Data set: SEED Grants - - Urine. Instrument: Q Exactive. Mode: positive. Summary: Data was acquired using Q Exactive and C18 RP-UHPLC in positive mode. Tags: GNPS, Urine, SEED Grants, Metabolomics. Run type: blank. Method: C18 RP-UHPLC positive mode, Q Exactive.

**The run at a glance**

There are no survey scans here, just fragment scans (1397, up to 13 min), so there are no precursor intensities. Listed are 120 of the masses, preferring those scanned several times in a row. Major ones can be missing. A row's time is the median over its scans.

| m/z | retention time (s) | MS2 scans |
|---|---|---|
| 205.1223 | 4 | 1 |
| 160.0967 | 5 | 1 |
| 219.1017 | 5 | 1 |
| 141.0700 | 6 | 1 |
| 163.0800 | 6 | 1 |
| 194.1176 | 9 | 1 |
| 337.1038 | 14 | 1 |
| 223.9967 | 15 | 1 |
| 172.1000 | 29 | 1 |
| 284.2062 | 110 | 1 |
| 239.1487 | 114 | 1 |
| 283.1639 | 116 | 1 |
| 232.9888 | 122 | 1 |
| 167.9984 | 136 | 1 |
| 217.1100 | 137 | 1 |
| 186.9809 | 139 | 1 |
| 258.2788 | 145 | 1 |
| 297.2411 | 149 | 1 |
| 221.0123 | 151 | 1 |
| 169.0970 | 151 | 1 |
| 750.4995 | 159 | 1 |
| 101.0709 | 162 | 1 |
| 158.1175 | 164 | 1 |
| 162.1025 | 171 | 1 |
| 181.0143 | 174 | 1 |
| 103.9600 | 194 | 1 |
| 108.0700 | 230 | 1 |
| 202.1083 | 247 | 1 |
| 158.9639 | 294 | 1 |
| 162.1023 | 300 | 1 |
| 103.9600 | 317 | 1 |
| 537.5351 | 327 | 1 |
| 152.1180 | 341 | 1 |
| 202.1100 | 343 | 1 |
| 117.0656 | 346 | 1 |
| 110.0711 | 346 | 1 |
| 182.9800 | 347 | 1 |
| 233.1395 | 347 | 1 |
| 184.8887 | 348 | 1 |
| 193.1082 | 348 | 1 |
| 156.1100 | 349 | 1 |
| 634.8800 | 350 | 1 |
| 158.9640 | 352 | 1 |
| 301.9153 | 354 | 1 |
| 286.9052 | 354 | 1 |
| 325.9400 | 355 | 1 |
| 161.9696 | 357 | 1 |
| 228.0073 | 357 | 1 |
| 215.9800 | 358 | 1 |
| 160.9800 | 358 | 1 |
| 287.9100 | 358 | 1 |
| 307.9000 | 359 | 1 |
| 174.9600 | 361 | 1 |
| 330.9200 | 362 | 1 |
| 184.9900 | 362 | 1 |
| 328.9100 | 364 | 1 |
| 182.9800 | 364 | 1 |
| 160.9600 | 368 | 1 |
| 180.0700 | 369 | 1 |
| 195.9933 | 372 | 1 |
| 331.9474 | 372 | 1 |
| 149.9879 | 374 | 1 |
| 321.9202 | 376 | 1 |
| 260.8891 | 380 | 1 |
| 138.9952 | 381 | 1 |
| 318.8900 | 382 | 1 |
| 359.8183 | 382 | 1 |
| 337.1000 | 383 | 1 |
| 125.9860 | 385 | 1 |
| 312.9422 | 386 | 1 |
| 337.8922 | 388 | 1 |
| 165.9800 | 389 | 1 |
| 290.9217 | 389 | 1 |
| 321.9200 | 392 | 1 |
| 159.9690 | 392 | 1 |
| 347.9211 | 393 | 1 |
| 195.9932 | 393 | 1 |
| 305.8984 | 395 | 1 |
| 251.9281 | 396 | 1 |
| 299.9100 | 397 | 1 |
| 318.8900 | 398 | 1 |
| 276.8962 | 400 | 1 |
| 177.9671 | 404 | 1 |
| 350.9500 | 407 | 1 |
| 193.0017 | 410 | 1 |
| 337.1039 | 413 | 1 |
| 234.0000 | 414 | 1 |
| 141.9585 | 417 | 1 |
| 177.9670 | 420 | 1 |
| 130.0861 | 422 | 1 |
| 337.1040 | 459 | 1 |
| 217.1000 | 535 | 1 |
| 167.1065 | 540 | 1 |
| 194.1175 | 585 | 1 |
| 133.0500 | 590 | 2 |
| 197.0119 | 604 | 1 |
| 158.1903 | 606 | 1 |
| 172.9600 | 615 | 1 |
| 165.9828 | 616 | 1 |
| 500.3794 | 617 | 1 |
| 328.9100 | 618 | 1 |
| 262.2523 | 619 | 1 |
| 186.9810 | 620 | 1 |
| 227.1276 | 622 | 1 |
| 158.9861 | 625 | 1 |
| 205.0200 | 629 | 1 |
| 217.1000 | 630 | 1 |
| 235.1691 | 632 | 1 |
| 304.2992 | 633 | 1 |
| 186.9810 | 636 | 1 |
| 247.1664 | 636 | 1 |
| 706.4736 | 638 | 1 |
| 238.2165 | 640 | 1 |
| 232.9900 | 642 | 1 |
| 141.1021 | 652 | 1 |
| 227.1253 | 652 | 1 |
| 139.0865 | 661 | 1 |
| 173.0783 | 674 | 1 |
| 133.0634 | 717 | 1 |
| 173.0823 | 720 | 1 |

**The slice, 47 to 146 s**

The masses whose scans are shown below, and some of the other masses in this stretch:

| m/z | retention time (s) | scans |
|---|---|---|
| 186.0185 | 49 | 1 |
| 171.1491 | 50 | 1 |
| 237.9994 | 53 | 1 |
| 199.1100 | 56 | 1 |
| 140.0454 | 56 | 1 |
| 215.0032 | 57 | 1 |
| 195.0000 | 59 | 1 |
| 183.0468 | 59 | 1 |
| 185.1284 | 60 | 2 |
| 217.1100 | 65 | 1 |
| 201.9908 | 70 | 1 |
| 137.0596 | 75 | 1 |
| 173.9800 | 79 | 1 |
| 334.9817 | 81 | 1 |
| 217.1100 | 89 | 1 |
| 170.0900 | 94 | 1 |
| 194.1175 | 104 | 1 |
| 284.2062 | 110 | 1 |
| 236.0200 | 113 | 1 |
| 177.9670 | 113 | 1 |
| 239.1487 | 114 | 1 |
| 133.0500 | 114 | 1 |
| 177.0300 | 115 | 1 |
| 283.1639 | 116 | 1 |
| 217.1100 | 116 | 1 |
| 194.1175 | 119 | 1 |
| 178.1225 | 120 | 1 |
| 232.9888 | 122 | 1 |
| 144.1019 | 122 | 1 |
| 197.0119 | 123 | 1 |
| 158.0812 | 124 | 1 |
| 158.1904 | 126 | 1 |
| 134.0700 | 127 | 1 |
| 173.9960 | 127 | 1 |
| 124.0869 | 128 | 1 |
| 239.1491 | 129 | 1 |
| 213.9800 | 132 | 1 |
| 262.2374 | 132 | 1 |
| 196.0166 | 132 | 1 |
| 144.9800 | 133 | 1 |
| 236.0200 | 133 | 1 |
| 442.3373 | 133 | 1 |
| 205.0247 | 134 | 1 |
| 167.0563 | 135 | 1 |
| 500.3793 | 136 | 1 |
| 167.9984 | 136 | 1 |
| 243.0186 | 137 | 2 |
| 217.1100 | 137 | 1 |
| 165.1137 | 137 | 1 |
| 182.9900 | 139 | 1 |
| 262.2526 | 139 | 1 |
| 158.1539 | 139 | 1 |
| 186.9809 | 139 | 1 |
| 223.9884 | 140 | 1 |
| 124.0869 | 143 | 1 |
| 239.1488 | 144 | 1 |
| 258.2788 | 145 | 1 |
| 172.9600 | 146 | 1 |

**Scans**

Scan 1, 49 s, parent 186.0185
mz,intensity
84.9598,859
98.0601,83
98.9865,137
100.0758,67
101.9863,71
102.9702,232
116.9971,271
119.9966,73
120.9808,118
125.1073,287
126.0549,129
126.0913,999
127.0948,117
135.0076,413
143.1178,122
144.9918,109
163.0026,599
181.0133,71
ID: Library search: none. No formula scored well.

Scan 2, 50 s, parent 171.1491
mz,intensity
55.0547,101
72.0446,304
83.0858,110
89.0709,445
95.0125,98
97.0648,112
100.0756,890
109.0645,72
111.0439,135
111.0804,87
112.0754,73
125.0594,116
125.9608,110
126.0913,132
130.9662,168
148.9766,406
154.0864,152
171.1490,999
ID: Ion C9H19N2O+, likely [M+H]+ of C9H18N2O; structure open.

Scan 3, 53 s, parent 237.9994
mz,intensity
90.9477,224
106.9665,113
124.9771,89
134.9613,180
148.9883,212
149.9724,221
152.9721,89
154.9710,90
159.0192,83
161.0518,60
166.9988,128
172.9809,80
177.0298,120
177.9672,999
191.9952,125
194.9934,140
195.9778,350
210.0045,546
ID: Likely inorganic or metal-containing ion.

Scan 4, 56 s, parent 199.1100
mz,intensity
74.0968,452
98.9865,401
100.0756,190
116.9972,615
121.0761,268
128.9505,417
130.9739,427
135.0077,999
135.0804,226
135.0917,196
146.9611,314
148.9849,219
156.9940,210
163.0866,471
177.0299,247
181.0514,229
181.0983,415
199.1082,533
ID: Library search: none. No formula scored well. By mass alone: 135.0917 C8H11N2+, 135.0804 C9H11O+, 121.0761 C7H9N2+, 74.0968 C4H12N+.

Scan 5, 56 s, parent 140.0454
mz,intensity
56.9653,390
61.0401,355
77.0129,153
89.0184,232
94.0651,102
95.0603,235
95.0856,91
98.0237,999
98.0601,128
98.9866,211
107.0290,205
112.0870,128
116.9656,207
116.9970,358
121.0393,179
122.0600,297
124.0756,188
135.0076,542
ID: Best ion formula, uncertain: C5H6N3O2+. This ion alone may not settle the call. Much of the strong signal is not assigned to this ion.

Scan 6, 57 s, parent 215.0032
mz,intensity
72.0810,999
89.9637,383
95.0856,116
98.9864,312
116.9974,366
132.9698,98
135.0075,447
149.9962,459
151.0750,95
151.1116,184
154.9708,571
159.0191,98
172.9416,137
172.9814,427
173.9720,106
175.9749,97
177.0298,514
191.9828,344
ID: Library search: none. No formula scored well.

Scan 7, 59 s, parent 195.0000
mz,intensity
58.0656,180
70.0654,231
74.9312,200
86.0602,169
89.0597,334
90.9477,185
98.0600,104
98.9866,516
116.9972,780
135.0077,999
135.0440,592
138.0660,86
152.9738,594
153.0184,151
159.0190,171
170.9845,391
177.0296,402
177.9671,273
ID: Reads as calcium adduct ion (CaC4H11O4S+).

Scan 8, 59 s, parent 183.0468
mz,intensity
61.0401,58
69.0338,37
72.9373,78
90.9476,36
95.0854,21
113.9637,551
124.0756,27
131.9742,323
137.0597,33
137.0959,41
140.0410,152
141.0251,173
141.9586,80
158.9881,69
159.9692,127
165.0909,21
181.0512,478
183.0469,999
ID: Reads as iron adduct ion (FeC8H15O+).

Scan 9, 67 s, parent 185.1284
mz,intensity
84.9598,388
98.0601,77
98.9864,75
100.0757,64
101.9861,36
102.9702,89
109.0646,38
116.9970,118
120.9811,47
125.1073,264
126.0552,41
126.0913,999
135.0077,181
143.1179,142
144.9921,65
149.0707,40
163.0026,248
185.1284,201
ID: Ion C9H17N2O2+, likely [M+H]+ of C9H16N2O2; structure open.
Chance of each structure for C9H16N2O2 [M+H]+:
  0.28 N-[3-(2-oxopyrrolidin-1-yl)propyl]acetamide, CC(=O)NCCCN1CCCC1=O
  0.72 not listed

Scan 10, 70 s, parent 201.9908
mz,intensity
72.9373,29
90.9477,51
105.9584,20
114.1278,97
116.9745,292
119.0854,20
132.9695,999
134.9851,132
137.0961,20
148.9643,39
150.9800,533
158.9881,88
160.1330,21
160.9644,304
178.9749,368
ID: Likely inorganic or metal-containing ion.

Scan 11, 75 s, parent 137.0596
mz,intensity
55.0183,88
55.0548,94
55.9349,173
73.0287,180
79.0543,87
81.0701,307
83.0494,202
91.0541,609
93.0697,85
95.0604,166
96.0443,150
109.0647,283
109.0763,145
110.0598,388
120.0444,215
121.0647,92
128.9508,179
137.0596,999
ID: Ion C8H9O2+, likely [M+H]+ of C8H8O2; structure open.

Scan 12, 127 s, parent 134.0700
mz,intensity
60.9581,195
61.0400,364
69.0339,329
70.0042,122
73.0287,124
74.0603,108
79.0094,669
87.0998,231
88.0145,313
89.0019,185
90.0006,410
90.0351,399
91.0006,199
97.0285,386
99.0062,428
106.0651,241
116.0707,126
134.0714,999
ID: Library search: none. No formula scored well. By mass alone: 106.0651 C7H8N+, 74.0603 C3H8NO+, 73.0287 C3H5O2+, 69.0339 C4H5O+.

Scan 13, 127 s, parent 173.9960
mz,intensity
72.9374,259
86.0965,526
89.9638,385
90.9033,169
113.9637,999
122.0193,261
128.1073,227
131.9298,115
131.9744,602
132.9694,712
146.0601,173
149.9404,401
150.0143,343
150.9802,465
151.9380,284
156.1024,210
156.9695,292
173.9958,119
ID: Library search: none. Formula candidates: C4H4N3O3S+, score 0.77. If right, neutral C4H3N3O3S, [M+H]+. Mass differences fit NH3 to 156.9695.

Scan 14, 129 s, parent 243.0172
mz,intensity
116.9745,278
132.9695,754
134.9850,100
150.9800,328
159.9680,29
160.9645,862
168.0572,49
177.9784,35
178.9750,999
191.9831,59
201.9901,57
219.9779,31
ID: Likely inorganic or metal-containing ion.

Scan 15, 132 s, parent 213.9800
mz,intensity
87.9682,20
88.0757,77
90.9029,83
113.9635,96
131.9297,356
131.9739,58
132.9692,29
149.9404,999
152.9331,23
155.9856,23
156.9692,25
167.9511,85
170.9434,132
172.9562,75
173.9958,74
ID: Likely inorganic or metal-containing ion.

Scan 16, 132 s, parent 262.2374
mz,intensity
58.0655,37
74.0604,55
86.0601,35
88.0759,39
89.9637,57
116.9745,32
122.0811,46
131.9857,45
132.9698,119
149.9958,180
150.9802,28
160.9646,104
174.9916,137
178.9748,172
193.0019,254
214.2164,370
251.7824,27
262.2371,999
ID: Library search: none. No formula scored well. By mass alone: 122.0811 C4H12NO3+, 88.0759 C4H10NO+, 74.0604 C3H8NO+, 58.0655 C3H8N+.

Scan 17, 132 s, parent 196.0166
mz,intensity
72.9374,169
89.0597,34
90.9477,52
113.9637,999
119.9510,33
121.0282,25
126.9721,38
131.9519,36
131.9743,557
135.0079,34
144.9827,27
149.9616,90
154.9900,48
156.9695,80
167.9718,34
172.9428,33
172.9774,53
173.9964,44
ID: Likely inorganic or metal-containing ion.

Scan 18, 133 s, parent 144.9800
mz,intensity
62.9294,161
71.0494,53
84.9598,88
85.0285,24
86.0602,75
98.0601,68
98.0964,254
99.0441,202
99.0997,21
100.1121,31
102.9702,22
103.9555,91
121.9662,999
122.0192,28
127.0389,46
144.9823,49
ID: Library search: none. No formula scored well.

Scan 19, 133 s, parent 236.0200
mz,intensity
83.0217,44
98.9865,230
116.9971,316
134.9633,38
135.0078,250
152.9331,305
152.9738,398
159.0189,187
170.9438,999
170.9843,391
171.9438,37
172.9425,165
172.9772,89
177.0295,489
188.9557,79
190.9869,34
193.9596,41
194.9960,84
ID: Likely inorganic or metal-containing ion.

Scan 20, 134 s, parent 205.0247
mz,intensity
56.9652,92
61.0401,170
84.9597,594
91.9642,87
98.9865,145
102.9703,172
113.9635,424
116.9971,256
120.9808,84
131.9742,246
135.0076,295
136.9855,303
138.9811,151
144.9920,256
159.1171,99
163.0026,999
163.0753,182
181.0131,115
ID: Likely inorganic or metal-containing ion.

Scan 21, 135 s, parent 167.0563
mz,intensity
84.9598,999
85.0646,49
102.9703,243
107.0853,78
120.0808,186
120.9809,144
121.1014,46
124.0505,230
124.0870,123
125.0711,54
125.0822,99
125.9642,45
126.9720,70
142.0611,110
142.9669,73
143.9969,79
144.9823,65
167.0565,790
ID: Ion C6H7N4O2+, likely [M+H]+ of C6H6N4O2; structure open. Much of the strong signal is not assigned to this ion.

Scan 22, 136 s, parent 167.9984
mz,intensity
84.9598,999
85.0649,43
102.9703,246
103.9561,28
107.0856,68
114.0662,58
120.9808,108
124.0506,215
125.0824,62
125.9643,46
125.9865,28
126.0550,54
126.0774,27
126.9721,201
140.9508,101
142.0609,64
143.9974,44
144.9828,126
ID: Likely inorganic or metal-containing ion.

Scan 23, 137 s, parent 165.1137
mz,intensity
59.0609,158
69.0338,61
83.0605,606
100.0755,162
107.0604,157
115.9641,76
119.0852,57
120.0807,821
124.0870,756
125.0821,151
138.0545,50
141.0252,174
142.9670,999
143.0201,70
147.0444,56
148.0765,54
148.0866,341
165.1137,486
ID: Peaks explained: 148.0866 C8H10N3+, 124.0870 C6H10N3+, 83.0605 C4H7N2+. Ion formula C8H13N4+; adduct and structure open.

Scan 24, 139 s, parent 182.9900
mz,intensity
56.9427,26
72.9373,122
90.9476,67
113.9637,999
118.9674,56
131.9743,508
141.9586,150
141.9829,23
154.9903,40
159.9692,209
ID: Likely inorganic or metal-containing ion.

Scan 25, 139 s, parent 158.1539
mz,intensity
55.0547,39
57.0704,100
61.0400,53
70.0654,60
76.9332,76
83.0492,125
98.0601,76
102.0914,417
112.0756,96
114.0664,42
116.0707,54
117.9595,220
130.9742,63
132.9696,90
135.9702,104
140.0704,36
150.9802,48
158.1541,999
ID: Ion C9H20NO+, likely [M+H]+ of C9H19NO; structure open.

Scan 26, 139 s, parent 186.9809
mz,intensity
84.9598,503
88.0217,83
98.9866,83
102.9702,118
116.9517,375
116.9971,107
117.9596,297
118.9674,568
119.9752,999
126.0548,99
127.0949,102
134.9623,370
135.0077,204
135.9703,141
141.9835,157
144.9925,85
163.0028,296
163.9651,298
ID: Likely inorganic or metal-containing ion.

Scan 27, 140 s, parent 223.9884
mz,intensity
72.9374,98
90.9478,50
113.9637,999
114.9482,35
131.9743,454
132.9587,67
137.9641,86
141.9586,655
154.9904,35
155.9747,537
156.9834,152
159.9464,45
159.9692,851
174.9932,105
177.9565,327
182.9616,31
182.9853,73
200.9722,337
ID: Likely inorganic or metal-containing ion.

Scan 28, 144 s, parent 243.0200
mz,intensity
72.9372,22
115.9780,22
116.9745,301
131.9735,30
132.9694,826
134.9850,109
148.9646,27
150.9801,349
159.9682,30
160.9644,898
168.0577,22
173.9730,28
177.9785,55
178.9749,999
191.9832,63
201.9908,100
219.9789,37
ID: Likely inorganic or metal-containing ion.

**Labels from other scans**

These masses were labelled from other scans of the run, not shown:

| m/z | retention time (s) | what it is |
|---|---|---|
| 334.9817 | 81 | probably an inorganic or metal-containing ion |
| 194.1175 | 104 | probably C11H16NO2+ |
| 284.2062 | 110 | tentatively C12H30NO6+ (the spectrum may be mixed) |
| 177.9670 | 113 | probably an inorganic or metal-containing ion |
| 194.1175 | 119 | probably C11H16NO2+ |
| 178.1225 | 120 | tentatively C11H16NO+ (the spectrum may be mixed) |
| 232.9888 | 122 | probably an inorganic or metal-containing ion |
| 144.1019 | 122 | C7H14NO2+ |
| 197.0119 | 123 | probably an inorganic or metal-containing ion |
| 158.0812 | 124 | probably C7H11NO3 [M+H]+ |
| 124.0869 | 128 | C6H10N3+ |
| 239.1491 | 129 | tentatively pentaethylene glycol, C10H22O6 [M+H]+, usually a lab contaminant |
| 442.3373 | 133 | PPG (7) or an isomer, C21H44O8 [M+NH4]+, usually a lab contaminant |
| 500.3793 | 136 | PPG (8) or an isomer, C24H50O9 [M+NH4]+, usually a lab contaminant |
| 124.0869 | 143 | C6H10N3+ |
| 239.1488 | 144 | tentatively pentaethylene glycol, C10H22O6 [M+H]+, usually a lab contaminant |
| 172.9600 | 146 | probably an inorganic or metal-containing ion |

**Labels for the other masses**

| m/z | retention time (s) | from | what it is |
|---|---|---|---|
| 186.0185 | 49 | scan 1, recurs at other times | not assigned (perhaps background, or a peak's tail) |
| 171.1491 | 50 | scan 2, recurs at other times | probably C9H18N2O [M+H]+ (perhaps background, or a peak's tail) |
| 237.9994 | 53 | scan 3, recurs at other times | probably an inorganic or metal-containing ion (perhaps background, or a peak's tail) |
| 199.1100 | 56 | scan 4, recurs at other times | not assigned (perhaps background, or a peak's tail) |
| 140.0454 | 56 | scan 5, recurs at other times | tentatively C5H6N3O2+ (the spectrum may be mixed) (perhaps background, or a peak's tail) |
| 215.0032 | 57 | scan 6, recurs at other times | not assigned (perhaps background, or a peak's tail) |
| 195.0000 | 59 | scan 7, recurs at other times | probably a calcium adduct ion (perhaps background, or a peak's tail) |
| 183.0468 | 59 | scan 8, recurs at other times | probably an iron adduct ion (perhaps background, or a peak's tail) |
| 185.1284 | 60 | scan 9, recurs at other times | probably C9H16N2O2 [M+H]+ (perhaps background, or a peak's tail) |
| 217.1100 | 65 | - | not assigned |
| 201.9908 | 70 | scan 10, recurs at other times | probably an inorganic or metal-containing ion (perhaps background, or a peak's tail) |
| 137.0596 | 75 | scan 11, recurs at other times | probably C8H8O2 [M+H]+ (perhaps background, or a peak's tail) |
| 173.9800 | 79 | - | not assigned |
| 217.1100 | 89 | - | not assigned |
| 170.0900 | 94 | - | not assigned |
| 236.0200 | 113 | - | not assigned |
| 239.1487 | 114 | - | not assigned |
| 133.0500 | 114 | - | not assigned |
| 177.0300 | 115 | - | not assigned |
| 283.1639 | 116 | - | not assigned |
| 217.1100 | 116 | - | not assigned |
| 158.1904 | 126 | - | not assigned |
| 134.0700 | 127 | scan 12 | not assigned |
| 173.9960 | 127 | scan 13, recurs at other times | not assigned (perhaps background, or a peak's tail) |
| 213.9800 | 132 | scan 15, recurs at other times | probably an inorganic or metal-containing ion (perhaps background, or a peak's tail) |
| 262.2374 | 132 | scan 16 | not assigned |
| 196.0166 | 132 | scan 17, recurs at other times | probably an inorganic or metal-containing ion (perhaps background, or a peak's tail) |
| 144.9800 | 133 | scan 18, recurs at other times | not assigned (perhaps background, or a peak's tail) |
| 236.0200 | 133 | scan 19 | probably an inorganic or metal-containing ion |
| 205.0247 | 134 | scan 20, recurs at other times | probably an inorganic or metal-containing ion (perhaps background, or a peak's tail) |
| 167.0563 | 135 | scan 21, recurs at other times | probably C6H6N4O2 [M+H]+ (the spectrum may be mixed) (perhaps background, or a peak's tail) |
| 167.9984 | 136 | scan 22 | probably an inorganic or metal-containing ion |
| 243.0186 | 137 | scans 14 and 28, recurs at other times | probably an inorganic or metal-containing ion (perhaps background, or a peak's tail) |
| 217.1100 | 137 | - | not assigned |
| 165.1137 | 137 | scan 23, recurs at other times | C8H13N4+ (perhaps background, or a peak's tail) |
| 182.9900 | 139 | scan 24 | probably an inorganic or metal-containing ion |
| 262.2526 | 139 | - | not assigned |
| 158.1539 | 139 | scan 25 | probably C9H19NO [M+H]+ |
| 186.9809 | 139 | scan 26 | probably an inorganic or metal-containing ion |
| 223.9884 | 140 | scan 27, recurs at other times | probably an inorganic or metal-containing ion (perhaps background, or a peak's tail) |
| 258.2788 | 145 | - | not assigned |